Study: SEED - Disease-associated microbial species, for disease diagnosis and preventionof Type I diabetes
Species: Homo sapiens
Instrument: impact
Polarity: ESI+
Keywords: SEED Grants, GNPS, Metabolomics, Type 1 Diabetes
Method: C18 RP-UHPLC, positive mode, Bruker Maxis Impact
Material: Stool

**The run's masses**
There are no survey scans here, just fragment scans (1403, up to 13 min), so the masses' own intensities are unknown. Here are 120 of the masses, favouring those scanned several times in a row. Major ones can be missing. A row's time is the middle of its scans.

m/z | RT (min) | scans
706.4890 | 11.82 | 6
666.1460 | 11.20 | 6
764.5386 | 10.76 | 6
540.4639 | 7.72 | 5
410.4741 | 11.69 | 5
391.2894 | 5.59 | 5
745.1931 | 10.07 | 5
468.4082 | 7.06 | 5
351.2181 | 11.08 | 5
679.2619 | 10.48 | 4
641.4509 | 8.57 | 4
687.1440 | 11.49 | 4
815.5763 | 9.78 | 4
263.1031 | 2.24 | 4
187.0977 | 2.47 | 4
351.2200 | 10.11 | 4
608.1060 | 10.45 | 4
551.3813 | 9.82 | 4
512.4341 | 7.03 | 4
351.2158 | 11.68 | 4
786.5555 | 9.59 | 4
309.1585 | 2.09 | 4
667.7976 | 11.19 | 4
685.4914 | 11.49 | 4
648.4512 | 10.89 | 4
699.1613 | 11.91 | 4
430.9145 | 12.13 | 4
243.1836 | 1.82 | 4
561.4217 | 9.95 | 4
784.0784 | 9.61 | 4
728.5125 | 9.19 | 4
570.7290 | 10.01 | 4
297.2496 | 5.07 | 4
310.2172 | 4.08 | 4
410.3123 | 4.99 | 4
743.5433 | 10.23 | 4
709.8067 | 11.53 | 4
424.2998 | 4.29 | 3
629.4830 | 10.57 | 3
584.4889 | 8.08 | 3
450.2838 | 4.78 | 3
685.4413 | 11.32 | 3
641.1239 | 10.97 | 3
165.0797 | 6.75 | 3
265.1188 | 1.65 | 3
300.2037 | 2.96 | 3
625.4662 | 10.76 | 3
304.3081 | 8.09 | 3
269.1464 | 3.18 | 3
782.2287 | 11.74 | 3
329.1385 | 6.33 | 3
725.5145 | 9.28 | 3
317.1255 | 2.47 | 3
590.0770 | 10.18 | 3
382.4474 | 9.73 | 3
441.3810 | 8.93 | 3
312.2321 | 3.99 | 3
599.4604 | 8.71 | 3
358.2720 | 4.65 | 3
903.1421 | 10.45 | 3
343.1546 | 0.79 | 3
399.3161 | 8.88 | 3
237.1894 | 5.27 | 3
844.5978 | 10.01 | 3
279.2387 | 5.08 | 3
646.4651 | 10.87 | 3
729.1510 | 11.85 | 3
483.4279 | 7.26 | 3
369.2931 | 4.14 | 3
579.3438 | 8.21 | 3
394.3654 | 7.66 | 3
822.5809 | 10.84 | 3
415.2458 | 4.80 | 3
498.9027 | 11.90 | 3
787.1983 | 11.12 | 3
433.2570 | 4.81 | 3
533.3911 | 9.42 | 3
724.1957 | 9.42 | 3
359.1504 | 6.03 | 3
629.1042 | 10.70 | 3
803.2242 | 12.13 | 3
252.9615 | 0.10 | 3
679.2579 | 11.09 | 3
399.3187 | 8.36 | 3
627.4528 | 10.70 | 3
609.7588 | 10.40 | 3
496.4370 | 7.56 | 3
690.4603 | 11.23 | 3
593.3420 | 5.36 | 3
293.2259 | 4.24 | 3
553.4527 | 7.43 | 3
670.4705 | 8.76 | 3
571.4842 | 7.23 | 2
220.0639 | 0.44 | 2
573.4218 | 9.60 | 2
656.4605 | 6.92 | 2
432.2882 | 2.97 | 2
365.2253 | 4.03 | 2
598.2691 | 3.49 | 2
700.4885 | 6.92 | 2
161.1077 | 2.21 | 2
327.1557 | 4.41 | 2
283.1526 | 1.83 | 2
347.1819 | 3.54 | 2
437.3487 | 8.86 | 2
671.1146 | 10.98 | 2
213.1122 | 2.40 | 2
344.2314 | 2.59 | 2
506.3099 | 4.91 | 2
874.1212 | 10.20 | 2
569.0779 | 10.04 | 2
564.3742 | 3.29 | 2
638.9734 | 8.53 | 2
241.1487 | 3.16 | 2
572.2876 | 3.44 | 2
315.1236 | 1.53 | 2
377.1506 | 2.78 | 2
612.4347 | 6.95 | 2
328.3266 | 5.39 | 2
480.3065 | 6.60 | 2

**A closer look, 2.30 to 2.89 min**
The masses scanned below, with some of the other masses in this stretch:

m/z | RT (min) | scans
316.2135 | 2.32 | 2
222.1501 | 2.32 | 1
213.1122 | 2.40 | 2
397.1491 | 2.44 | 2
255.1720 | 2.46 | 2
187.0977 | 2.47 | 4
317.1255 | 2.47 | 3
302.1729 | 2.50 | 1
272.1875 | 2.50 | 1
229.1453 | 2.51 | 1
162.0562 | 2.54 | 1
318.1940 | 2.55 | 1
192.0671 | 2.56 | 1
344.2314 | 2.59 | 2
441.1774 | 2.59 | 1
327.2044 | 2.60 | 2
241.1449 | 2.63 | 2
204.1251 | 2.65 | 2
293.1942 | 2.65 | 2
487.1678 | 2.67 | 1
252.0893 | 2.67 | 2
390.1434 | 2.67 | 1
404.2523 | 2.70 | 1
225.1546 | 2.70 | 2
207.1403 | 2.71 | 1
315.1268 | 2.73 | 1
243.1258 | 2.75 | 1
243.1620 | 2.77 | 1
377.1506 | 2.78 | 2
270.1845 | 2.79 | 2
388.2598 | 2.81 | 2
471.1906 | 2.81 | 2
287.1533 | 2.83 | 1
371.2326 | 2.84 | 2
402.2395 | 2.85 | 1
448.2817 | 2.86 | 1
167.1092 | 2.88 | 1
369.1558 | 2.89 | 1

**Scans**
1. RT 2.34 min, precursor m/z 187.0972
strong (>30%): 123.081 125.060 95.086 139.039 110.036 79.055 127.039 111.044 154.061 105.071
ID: Likely formula C9H14O4 ([M+H]+, ion C9H15O4+).
Peaks: 139.039 = C7H7O3+ | 127.039 = C6H7O3+ | 125.060 = C7H9O2+ | 123.081 = C8H11O+ | 111.044 = C6H7O2+ | 105.071 = C8H9+ | 95.086 = C7H11+ | 79.055 = C6H7+

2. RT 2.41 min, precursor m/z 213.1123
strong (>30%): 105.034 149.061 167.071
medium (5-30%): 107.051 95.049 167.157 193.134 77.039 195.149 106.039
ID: Likely formula C11H16O4 ([M+H]+, ion C11H17O4+).
Peaks: 167.071 = C9H11O3+ | 149.061 = C9H9O2+ | 107.051 = C7H7O+ | 105.034 = C7H5O+ | 95.049 = C6H7O+ | 77.039 = C6H5+
Structure candidates for C11H16O4 [M+H]+, most likely first: 4-(3-hydroxypropyl)-2,6-dimethoxyphenol, COc1cc(CCCO)cc(OC)c1O (0.10) | 2-[2-hydroxyethoxy(phenyl)methoxy]ethanol, OCCOC(OCCO)c1ccccc1 (0.04) | not listed (0.86)

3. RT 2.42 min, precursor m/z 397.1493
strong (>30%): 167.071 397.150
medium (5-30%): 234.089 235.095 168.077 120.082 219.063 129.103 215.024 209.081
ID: Likely formula C17H26O9 ([M+Na]+, ion C17H26NaO9+).
Peaks: 397.150 = C17H26NaO9+ (precursor) | 235.095 = C11H16NaO4+ | 219.063 = C10H12NaO4+ | 167.071 = C9H11O3+
Structure candidates for C17H26O9 [M+Na]+, most likely first: Dihydrosyringin, COc1cc(CCCO)cc(OC)c1OC1OC(CO)C(O)C(O)C1O (0.41) | not listed (0.59)

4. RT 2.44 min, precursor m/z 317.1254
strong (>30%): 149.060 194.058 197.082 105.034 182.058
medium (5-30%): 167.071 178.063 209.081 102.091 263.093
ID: Ion formula probably C14H21O8+. The call may need more than this one scan.
Peaks: 263.093 = C14H15O5+ | 209.081 = C11H13O4+ | 197.082 = C10H13O4+ | 167.071 = C9H11O3+ | 149.060 = C9H9O2+ | 105.034 = C7H5O+

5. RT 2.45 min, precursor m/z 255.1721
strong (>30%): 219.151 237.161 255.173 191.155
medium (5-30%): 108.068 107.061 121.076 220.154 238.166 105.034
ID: Likely formula C13H22N2O3 ([M+H]+, ion C13H23N2O3+).
Peaks: 255.173 = C13H23N2O3+ (precursor) | 237.161 = C13H21N2O2+ | 219.151 = C13H19N2O+ | 191.155 = C12H19N2+ | 121.076 = C7H9N2+ | 107.061 = C6H7N2+ | 105.034 = C7H5O+

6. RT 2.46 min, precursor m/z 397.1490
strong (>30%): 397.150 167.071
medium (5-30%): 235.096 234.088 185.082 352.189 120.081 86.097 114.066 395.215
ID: Losses from the precursor: C6H10O5 to 235.096. Small ions: 86.097 C5H12N+. Formula: undetermined. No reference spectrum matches.

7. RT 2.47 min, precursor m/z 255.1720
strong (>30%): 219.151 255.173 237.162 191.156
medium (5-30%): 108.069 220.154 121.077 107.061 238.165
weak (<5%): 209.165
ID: The ion is C13H23N2O3+.
Peaks: 255.173 = C13H23N2O3+ (precursor) | 237.162 = C13H21N2O2+ | 219.151 = C13H19N2O+ | 209.165 = C12H21N2O+ | 191.156 = C12H19N2+ | 121.077 = C7H9N2+ | 107.061 = C6H7N2+
Structure candidates for C13H22N2O3 [M+H]+, most likely first: O=C(O)CCCCCCCCC(O)c1cnc[nH]1 (in silico) (0.11) | not listed (0.89)

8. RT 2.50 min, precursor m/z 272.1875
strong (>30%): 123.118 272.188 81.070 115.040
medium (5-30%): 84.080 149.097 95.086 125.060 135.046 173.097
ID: Reads as inorganic or metal-containing ion. A better scan would help confirm this.

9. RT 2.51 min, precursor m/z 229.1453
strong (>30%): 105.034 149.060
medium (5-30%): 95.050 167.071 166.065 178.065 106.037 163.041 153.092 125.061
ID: Ion formula probably C12H21O4+. This ion alone may not settle the call.
Peaks: 167.071 = C9H11O3+ | 153.092 = C9H13O2+ | 149.060 = C9H9O2+ | 125.061 = C7H9O2+ | 105.034 = C7H5O+ | 95.050 = C6H7O+

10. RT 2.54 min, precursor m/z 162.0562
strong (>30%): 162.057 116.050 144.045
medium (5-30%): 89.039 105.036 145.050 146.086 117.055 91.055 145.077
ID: Likely formula C9H7NO2 ([M+H]+, ion C9H8NO2+). Class: Quinolines and derivatives.
Peaks: 162.057 = C9H8NO2+ (precursor) | 144.045 = C9H6NO+ | 116.050 = C8H6N+ | 91.055 = C7H7+ | 89.039 = C7H5+

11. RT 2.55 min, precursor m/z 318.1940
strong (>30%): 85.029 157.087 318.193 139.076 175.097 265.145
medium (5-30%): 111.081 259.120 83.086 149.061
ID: Tentatively the lipid CAR 8:1;O2 (C15H27NO6, [M+H]+).
Peaks: 318.193 = C15H28NO6+ (precursor) | 265.145 = C15H21O4+ | 259.120 = C12H19O6+ | 175.097 = C8H15O4+ | 157.087 = C8H13O3+ | 149.061 = C9H9O2+ | 139.076 = C8H11O2+ | 111.081 = C7H11O+ | 85.029 = C4H5O2+ | 83.086 = C6H11+

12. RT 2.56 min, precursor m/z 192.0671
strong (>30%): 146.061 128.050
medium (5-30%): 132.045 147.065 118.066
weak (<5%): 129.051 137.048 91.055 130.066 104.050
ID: Level 2: (2-oxo-2,3-dihydro-1H-indol-3-yl)acetic acid | C10H9NO3 | [M+H]+ | C(=O)(O)CC1C(O)=Nc2ccccc21 Could also be 2-oxo-1,2,3,4-tetrahydroquinoline-4-carboxylic acid (O=C1CC(C(=O)O)c2ccccc2N1).
Peaks: 146.061 = C9H8NO+ | 132.045 = C8H6NO+ | 128.050 = C9H6N+ | 118.066 = C8H8N+ | 104.050 = C7H6N+ | 91.055 = C7H7+

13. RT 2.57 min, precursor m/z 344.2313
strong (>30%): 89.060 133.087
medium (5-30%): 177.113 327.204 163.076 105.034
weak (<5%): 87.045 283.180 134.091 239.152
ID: Tentatively heptaethylene glycol, OCCOCCOCCOCCOCCOCCOCCO (C14H30O8, [M+NH4]+). A better scan would help confirm this.
Peaks: 327.204 = C14H31O8+ | 177.113 = C8H17O4+ | 163.076 = C10H11O2+ | 133.087 = C6H13O3+ | 105.034 = C7H5O+ | 89.060 = C4H9O2+ | 87.045 = C4H7O2+
Structure candidates for C14H30O8 [M+NH4]+, most likely first: heptaethylene glycol, OCCOCCOCCOCCOCCOCCOCCO (0.69) | not listed (0.31)

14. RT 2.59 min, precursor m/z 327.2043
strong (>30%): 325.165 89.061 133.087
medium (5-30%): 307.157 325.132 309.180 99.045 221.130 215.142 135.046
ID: Appears at about the same time as scan 13, and together they fit one molecule, C14H30O8, as [M+NH4]+ there and [M+H]+ here. That would make the ion C14H31O8+.

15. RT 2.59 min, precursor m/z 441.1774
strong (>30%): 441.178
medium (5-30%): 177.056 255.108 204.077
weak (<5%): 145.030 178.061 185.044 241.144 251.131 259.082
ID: Candidate ion formulas, none certain: C22H25N4O6+, score 0.17. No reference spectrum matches.

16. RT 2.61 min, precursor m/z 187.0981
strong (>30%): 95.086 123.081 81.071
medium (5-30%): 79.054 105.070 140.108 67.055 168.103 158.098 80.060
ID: Likely formula C9H14O4 ([M+H]+, ion C9H15O4+).
Peaks: 123.081 = C8H11O+ | 105.070 = C8H9+ | 95.086 = C7H11+ | 81.071 = C6H9+ | 79.054 = C6H7+ | 67.055 = C5H7+

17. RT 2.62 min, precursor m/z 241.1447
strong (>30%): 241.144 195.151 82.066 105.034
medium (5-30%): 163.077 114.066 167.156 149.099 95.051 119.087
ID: Small ions: 167.156 C10H19N2+, 82.066 C5H8N+. Formula: undetermined. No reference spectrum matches.

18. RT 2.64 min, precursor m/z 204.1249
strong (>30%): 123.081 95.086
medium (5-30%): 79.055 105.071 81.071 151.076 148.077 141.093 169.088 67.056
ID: Likely formula C9H14O4 ([M+NH4]+, ion C9H18NO4+). A better scan would help confirm this.
Peaks: 169.088 = C9H13O3+ | 151.076 = C9H11O2+ | 141.093 = C8H13O2+ | 123.081 = C8H11O+ | 105.071 = C8H9+ | 95.086 = C7H11+ | 81.071 = C6H9+ | 79.055 = C6H7+ | 67.056 = C5H7+

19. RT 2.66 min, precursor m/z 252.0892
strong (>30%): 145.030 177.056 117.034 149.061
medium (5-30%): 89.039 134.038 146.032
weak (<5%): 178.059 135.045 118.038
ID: The ion is C12H14NO5+.
Peaks: 177.056 = C10H9O3+ | 149.061 = C9H9O2+ | 145.030 = C9H5O2+ | 117.034 = C8H5O+ | 89.039 = C7H5+

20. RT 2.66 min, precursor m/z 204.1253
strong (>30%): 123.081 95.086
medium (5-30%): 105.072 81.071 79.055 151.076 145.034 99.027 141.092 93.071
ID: Likely formula C9H14O4 ([M+NH4]+, ion C9H18NO4+).
Peaks: 151.076 = C9H11O2+ | 141.092 = C8H13O2+ | 123.081 = C8H11O+ | 105.072 = C8H9+ | 95.086 = C7H11+ | 93.071 = C7H9+ | 81.071 = C6H9+ | 79.055 = C6H7+

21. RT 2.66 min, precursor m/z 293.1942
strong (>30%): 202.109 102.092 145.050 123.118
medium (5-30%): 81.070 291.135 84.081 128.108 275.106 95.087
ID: Small ions: 123.118 C9H15+, 95.087 C7H11+, 84.081 C5H10N+. Formula: undetermined. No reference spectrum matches.

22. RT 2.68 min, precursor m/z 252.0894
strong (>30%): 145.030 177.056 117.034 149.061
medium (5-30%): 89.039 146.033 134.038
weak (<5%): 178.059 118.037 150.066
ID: The ion is C12H14NO5+.
Peaks: 177.056 = C10H9O3+ | 149.061 = C9H9O2+ | 145.030 = C9H5O2+ | 117.034 = C8H5O+ | 89.039 = C7H5+

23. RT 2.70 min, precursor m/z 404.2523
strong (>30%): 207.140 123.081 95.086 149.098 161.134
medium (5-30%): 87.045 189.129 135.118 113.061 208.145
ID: Small ions: 135.118 C10H15+, 95.086 C7H11+, 87.045 C4H7O2+. Formula: undetermined. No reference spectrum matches.

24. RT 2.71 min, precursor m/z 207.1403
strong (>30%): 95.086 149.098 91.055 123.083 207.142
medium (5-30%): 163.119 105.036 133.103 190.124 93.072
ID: Ion formula probably C13H19O2+. A better scan would help confirm this.
Peaks: 149.098 = C10H13O+ | 133.103 = C10H13+ | 95.086 = C7H11+ | 93.072 = C7H9+ | 91.055 = C7H7+

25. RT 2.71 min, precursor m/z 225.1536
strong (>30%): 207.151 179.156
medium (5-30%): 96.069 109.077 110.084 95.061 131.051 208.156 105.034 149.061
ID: Formula: undetermined. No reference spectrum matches.

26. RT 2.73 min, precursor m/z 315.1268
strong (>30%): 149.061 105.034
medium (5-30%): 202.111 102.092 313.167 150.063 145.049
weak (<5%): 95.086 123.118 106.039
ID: Tentatively Diethylene glycol dibenzoate, O=C(OCCOCCOC(=O)c1ccccc1)c1ccccc1 (C18H18O5, [M+H]+). A better scan would help confirm this.
Peaks: 149.061 = C9H9O2+ | 145.049 = C6H9O4+ | 105.034 = C7H5O+ | 95.086 = C7H11+
Structure candidates for C18H18O5 [M+H]+, most likely first: Diethylene glycol dibenzoate, O=C(OCCOCCOC(=O)c1ccccc1)c1ccccc1 (0.62) | not listed (0.38)

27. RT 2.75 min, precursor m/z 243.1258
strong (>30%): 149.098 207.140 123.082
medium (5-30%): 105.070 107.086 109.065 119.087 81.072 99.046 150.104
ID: Likely formula C12H18O5 ([M+H]+, ion C12H19O5+).
Peaks: 149.098 = C10H13O+ | 123.082 = C8H11O+ | 119.087 = C9H11+ | 109.065 = C7H9O+ | 107.086 = C8H11+ | 105.070 = C8H9+ | 99.046 = C5H7O2+ | 81.072 = C6H9+

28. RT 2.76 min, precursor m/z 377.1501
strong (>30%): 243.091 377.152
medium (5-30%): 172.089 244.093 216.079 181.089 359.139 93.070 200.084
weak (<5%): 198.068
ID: [M+H]+ of C17H20N4O6: Riboflavin, Cc1cc2nc3c(=O)[nH]c(=O)nc-3n(CC(O)C(O)C(O)CO)c2cc1C. Class: Pteridines and derivatives.
Peaks: 359.139 = C17H19N4O5+ | 243.091 = C12H11N4O2+ from *n1c2nc(=O)[nH]c(=O)c-2nc2cc(C)c(C)cc21 | 93.070 = C7H9+
Structure candidates for C17H20N4O6 [M+H]+, most likely first: Riboflavin, Cc1cc2nc3c(=O)[nH]c(=O)nc-3n(CC(O)C(O)C(O)CO)c2cc1C (0.92) | not listed (0.08)

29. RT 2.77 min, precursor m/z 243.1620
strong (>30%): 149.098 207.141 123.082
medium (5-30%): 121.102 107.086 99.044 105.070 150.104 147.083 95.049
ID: The ion is C13H23O4+. May be an in-source fragment.
Peaks: 149.098 = C10H13O+ | 123.082 = C8H11O+ | 121.102 = C9H13+ | 107.086 = C8H11+ | 105.070 = C8H9+ | 99.044 = C5H7O2+ | 95.049 = C6H7O+

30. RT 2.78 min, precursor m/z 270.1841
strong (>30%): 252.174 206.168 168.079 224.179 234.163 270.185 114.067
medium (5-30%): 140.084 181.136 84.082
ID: Likely formula C13H23N3O3 ([M+H]+, ion C13H24N3O3+).
Peaks: 252.174 = C13H22N3O2+ | 234.163 = C13H20N3O+ | 206.168 = C12H20N3+ | 181.136 = C10H17N2O+ | 114.067 = C4H8N3O+ | 84.082 = C5H10N+

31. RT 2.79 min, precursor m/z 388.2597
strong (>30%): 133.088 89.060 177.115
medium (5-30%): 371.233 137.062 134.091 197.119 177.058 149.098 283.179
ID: Ion formula probably C17H34N5O5+. The call may need more than this one scan.
Peaks: 371.233 = C17H31N4O5+ | 283.179 = C13H23N4O3+ | 197.119 = C11H17O3+ | 149.098 = C10H13O+ | 137.062 = C8H9O2+

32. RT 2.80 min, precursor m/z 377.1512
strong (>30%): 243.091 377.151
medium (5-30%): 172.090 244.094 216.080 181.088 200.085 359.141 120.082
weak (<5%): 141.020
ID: [M+H]+ of C17H20N4O6: Riboflavin, Cc1cc2nc3c(=O)[nH]c(=O)nc-3n(CC(O)C(O)C(O)CO)c2cc1C. Class: Pteridines and derivatives.
Peaks: 243.091 = C12H11N4O2+ from *n1c2nc(=O)[nH]c(=O)c-2nc2cc(C)c(C)cc21 | 216.080 = C16H10N+ | 181.088 = C10H13O3+ | 141.020 = C6H5O4+ | 120.082 = C8H10N+
Structure candidates for C17H20N4O6 [M+H]+, most likely first: Riboflavin, Cc1cc2nc3c(=O)[nH]c(=O)nc-3n(CC(O)C(O)C(O)CO)c2cc1C (0.91) | not listed (0.09)

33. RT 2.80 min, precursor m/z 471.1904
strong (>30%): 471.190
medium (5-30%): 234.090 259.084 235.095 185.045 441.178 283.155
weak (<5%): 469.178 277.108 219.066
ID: Likely formula C20H32O11 ([M+Na]+, ion C20H32NaO11+).
Peaks: 441.178 = C19H30NaO10+ | 283.155 = C15H23O5+ | 277.108 = C13H18NaO5+ | 259.084 = C11H15O7+ | 219.066 = C12H11O4+ | 185.045 = C8H9O5+
Structure candidates for C20H32O11 [M+Na]+, most likely first: COc1cc(CCCO)cc(OC)c1OC(CO)COC1OC(CO)C(O)C(O)C1O (in silico) (0.16) | COc1cc(OC(CO)COC2OC(CO)C(O)C(O)C2O)c(OC)cc1CCCO (0.08) | not listed (0.76)

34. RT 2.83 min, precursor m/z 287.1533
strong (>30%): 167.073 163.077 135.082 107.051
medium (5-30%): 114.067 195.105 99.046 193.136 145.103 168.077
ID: Formula: undetermined. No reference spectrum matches.

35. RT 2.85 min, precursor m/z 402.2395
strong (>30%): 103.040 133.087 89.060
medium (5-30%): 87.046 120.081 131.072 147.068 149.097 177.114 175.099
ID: Small ions: 89.060 C4H9O2+, 87.046 C4H7O2+. Commonly read as 89.060 (polyethylene glycol unit), though other structures fit. Formula: undetermined. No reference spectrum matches.

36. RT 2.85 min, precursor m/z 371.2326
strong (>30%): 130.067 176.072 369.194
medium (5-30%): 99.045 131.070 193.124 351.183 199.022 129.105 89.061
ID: Ion formula probably C16H35O9+. A better scan would help confirm this. Much of the strong signal is not assigned to this ion.

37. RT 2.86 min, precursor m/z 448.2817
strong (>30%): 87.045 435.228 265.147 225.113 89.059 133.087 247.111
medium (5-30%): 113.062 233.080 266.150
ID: Small ions: 89.059 C4H9O2+, 87.045 C4H7O2+. Commonly read as 89.059 (polyethylene glycol unit), though other structures fit. Formula: undetermined. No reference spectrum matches.

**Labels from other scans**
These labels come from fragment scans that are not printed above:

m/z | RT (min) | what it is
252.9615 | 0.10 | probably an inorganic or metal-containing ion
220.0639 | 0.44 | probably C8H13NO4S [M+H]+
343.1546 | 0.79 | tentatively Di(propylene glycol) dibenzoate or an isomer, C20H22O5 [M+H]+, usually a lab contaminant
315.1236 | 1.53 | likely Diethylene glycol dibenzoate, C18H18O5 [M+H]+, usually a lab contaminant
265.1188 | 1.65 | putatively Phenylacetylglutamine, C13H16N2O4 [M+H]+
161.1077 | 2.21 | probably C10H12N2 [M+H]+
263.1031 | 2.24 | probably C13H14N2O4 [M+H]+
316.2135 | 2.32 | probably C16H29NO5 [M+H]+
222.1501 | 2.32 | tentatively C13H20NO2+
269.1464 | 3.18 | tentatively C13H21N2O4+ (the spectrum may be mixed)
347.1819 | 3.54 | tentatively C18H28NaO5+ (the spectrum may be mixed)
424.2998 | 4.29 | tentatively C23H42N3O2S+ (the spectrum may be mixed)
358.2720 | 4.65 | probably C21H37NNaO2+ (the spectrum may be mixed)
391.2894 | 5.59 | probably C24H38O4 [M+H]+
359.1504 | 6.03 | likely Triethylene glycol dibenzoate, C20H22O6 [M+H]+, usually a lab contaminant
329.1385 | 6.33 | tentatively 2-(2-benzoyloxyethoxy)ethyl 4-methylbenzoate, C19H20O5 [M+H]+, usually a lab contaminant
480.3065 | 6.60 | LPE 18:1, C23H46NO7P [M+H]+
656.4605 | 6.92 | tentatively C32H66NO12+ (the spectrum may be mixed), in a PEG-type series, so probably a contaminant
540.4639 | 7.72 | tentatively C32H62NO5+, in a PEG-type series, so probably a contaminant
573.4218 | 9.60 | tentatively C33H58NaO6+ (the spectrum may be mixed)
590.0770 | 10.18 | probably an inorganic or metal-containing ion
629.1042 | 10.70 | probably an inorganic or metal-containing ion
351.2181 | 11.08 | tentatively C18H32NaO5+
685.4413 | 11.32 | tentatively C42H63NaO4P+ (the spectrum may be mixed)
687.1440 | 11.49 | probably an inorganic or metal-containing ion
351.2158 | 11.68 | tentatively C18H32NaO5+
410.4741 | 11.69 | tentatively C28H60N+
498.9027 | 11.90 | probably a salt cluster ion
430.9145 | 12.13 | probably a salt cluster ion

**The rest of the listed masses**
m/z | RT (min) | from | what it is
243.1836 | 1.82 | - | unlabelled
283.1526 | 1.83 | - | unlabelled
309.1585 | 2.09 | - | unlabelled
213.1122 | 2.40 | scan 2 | probably C11H16O4 [M+H]+
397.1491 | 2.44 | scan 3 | probably C17H26O9 [M+Na]+
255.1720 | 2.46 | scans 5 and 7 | probably C13H22N2O3 [M+H]+
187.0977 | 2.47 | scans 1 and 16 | probably C9H14O4 [M+H]+
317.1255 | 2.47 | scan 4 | tentatively C14H21O8+
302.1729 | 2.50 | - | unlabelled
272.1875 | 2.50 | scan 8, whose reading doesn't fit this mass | unlabelled
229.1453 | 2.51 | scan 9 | tentatively C12H21O4+
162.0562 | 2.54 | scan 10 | probably C9H7NO2 [M+H]+
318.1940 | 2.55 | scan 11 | tentatively CAR 8:1;O2, C15H27NO6 [M+H]+
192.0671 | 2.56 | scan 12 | putatively (2-oxo-2,3-dihydro-1H-indol-3-yl)acetic acid or an isomer, C10H9NO3 [M+H]+
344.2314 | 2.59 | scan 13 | tentatively heptaethylene glycol, C14H30O8 [M+NH4]+, usually a lab contaminant
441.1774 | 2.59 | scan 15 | unlabelled
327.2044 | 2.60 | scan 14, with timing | probably [M+H]+ of the molecule that gives 344.2314 (tentatively heptaethylene glycol), usually a lab contaminant
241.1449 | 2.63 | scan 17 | unlabelled
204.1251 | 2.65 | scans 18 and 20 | probably C9H14O4 [M+NH4]+
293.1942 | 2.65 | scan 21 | unlabelled
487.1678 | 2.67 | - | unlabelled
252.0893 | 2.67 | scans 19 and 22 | C12H14NO5+
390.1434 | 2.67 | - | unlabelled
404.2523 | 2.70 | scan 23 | unlabelled
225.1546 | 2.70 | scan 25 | unlabelled
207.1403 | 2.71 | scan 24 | tentatively C13H19O2+
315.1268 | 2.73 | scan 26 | tentatively Diethylene glycol dibenzoate, C18H18O5 [M+H]+, usually a lab contaminant
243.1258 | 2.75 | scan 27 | probably C12H18O5 [M+H]+
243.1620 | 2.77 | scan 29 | C13H23O4+
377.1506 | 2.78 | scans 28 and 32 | Riboflavin, C17H20N4O6 [M+H]+
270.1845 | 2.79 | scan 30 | probably C13H23N3O3 [M+H]+
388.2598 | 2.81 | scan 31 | tentatively C17H34N5O5+
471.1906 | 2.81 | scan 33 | probably C20H32O11 [M+Na]+
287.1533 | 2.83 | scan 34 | unlabelled
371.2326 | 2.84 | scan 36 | tentatively C16H35O9+ (the spectrum may be mixed)
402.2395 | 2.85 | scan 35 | unlabelled
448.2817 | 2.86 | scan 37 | unlabelled
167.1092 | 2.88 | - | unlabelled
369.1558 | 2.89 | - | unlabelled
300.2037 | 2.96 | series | likely an ethoxylated polymer, one of a series with steps of C2H4O
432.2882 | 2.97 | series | likely an ethoxylated polymer, one of a series with steps of C2H4O
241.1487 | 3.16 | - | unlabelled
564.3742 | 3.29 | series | likely an ethoxylated polymer, one of a series with steps of C2H4O
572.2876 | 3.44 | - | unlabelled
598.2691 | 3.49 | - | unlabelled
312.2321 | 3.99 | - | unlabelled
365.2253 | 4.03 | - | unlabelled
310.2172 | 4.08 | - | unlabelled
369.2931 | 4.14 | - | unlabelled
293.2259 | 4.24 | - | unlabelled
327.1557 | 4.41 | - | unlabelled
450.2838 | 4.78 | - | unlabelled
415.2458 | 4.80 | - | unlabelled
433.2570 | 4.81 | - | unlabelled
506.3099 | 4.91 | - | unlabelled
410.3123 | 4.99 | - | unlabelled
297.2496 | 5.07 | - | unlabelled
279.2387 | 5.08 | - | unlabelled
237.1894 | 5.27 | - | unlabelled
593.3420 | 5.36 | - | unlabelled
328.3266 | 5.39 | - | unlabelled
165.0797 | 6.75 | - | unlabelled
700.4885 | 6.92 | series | likely an ethoxylated polymer, one of a series with steps of C2H4O
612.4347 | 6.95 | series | likely an ethoxylated polymer, one of a series with steps of C2H4O
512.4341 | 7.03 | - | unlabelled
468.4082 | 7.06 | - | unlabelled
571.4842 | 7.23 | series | likely an ethoxylated polymer, one of a series with steps of C2H4O
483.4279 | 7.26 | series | likely an ethoxylated polymer, one of a series with steps of C2H4O
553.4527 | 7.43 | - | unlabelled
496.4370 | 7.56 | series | likely an ethoxylated polymer, one of a series with steps of C2H4O
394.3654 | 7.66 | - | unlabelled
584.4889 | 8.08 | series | likely an ethoxylated polymer, one of a series with steps of C2H4O
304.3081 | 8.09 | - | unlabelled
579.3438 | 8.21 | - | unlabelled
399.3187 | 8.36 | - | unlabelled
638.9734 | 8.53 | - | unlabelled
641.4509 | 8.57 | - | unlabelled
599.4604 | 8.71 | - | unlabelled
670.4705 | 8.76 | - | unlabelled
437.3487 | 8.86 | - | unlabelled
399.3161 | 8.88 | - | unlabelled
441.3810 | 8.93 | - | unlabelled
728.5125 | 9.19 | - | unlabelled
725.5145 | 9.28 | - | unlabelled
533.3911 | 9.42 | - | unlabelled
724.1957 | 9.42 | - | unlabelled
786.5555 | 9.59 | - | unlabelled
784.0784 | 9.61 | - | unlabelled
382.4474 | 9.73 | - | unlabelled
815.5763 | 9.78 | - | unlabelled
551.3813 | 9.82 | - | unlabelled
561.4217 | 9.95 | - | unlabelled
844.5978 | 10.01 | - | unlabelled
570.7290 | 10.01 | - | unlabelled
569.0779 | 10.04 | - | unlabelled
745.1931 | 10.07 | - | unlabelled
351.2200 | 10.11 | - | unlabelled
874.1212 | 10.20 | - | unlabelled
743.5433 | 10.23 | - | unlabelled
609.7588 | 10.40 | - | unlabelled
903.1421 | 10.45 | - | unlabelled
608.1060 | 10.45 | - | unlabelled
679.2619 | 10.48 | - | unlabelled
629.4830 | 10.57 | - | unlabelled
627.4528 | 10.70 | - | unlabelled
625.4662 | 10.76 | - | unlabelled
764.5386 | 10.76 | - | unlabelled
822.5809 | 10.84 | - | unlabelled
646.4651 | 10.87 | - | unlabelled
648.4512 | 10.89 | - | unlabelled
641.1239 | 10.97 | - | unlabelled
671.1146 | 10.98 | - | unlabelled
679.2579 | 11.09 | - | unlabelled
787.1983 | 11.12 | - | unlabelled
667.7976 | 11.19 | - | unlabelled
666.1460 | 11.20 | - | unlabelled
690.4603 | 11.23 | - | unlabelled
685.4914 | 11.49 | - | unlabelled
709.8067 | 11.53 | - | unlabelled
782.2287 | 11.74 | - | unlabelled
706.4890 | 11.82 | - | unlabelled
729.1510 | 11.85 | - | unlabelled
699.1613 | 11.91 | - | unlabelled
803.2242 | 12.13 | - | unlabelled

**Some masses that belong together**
- At 2.59 min, 2 masses probably come from one molecule, tentatively heptaethylene glycol (C14H30O8), usually a lab contaminant: 344.2314 [M+NH4]+ and 327.2044 [M+H]+.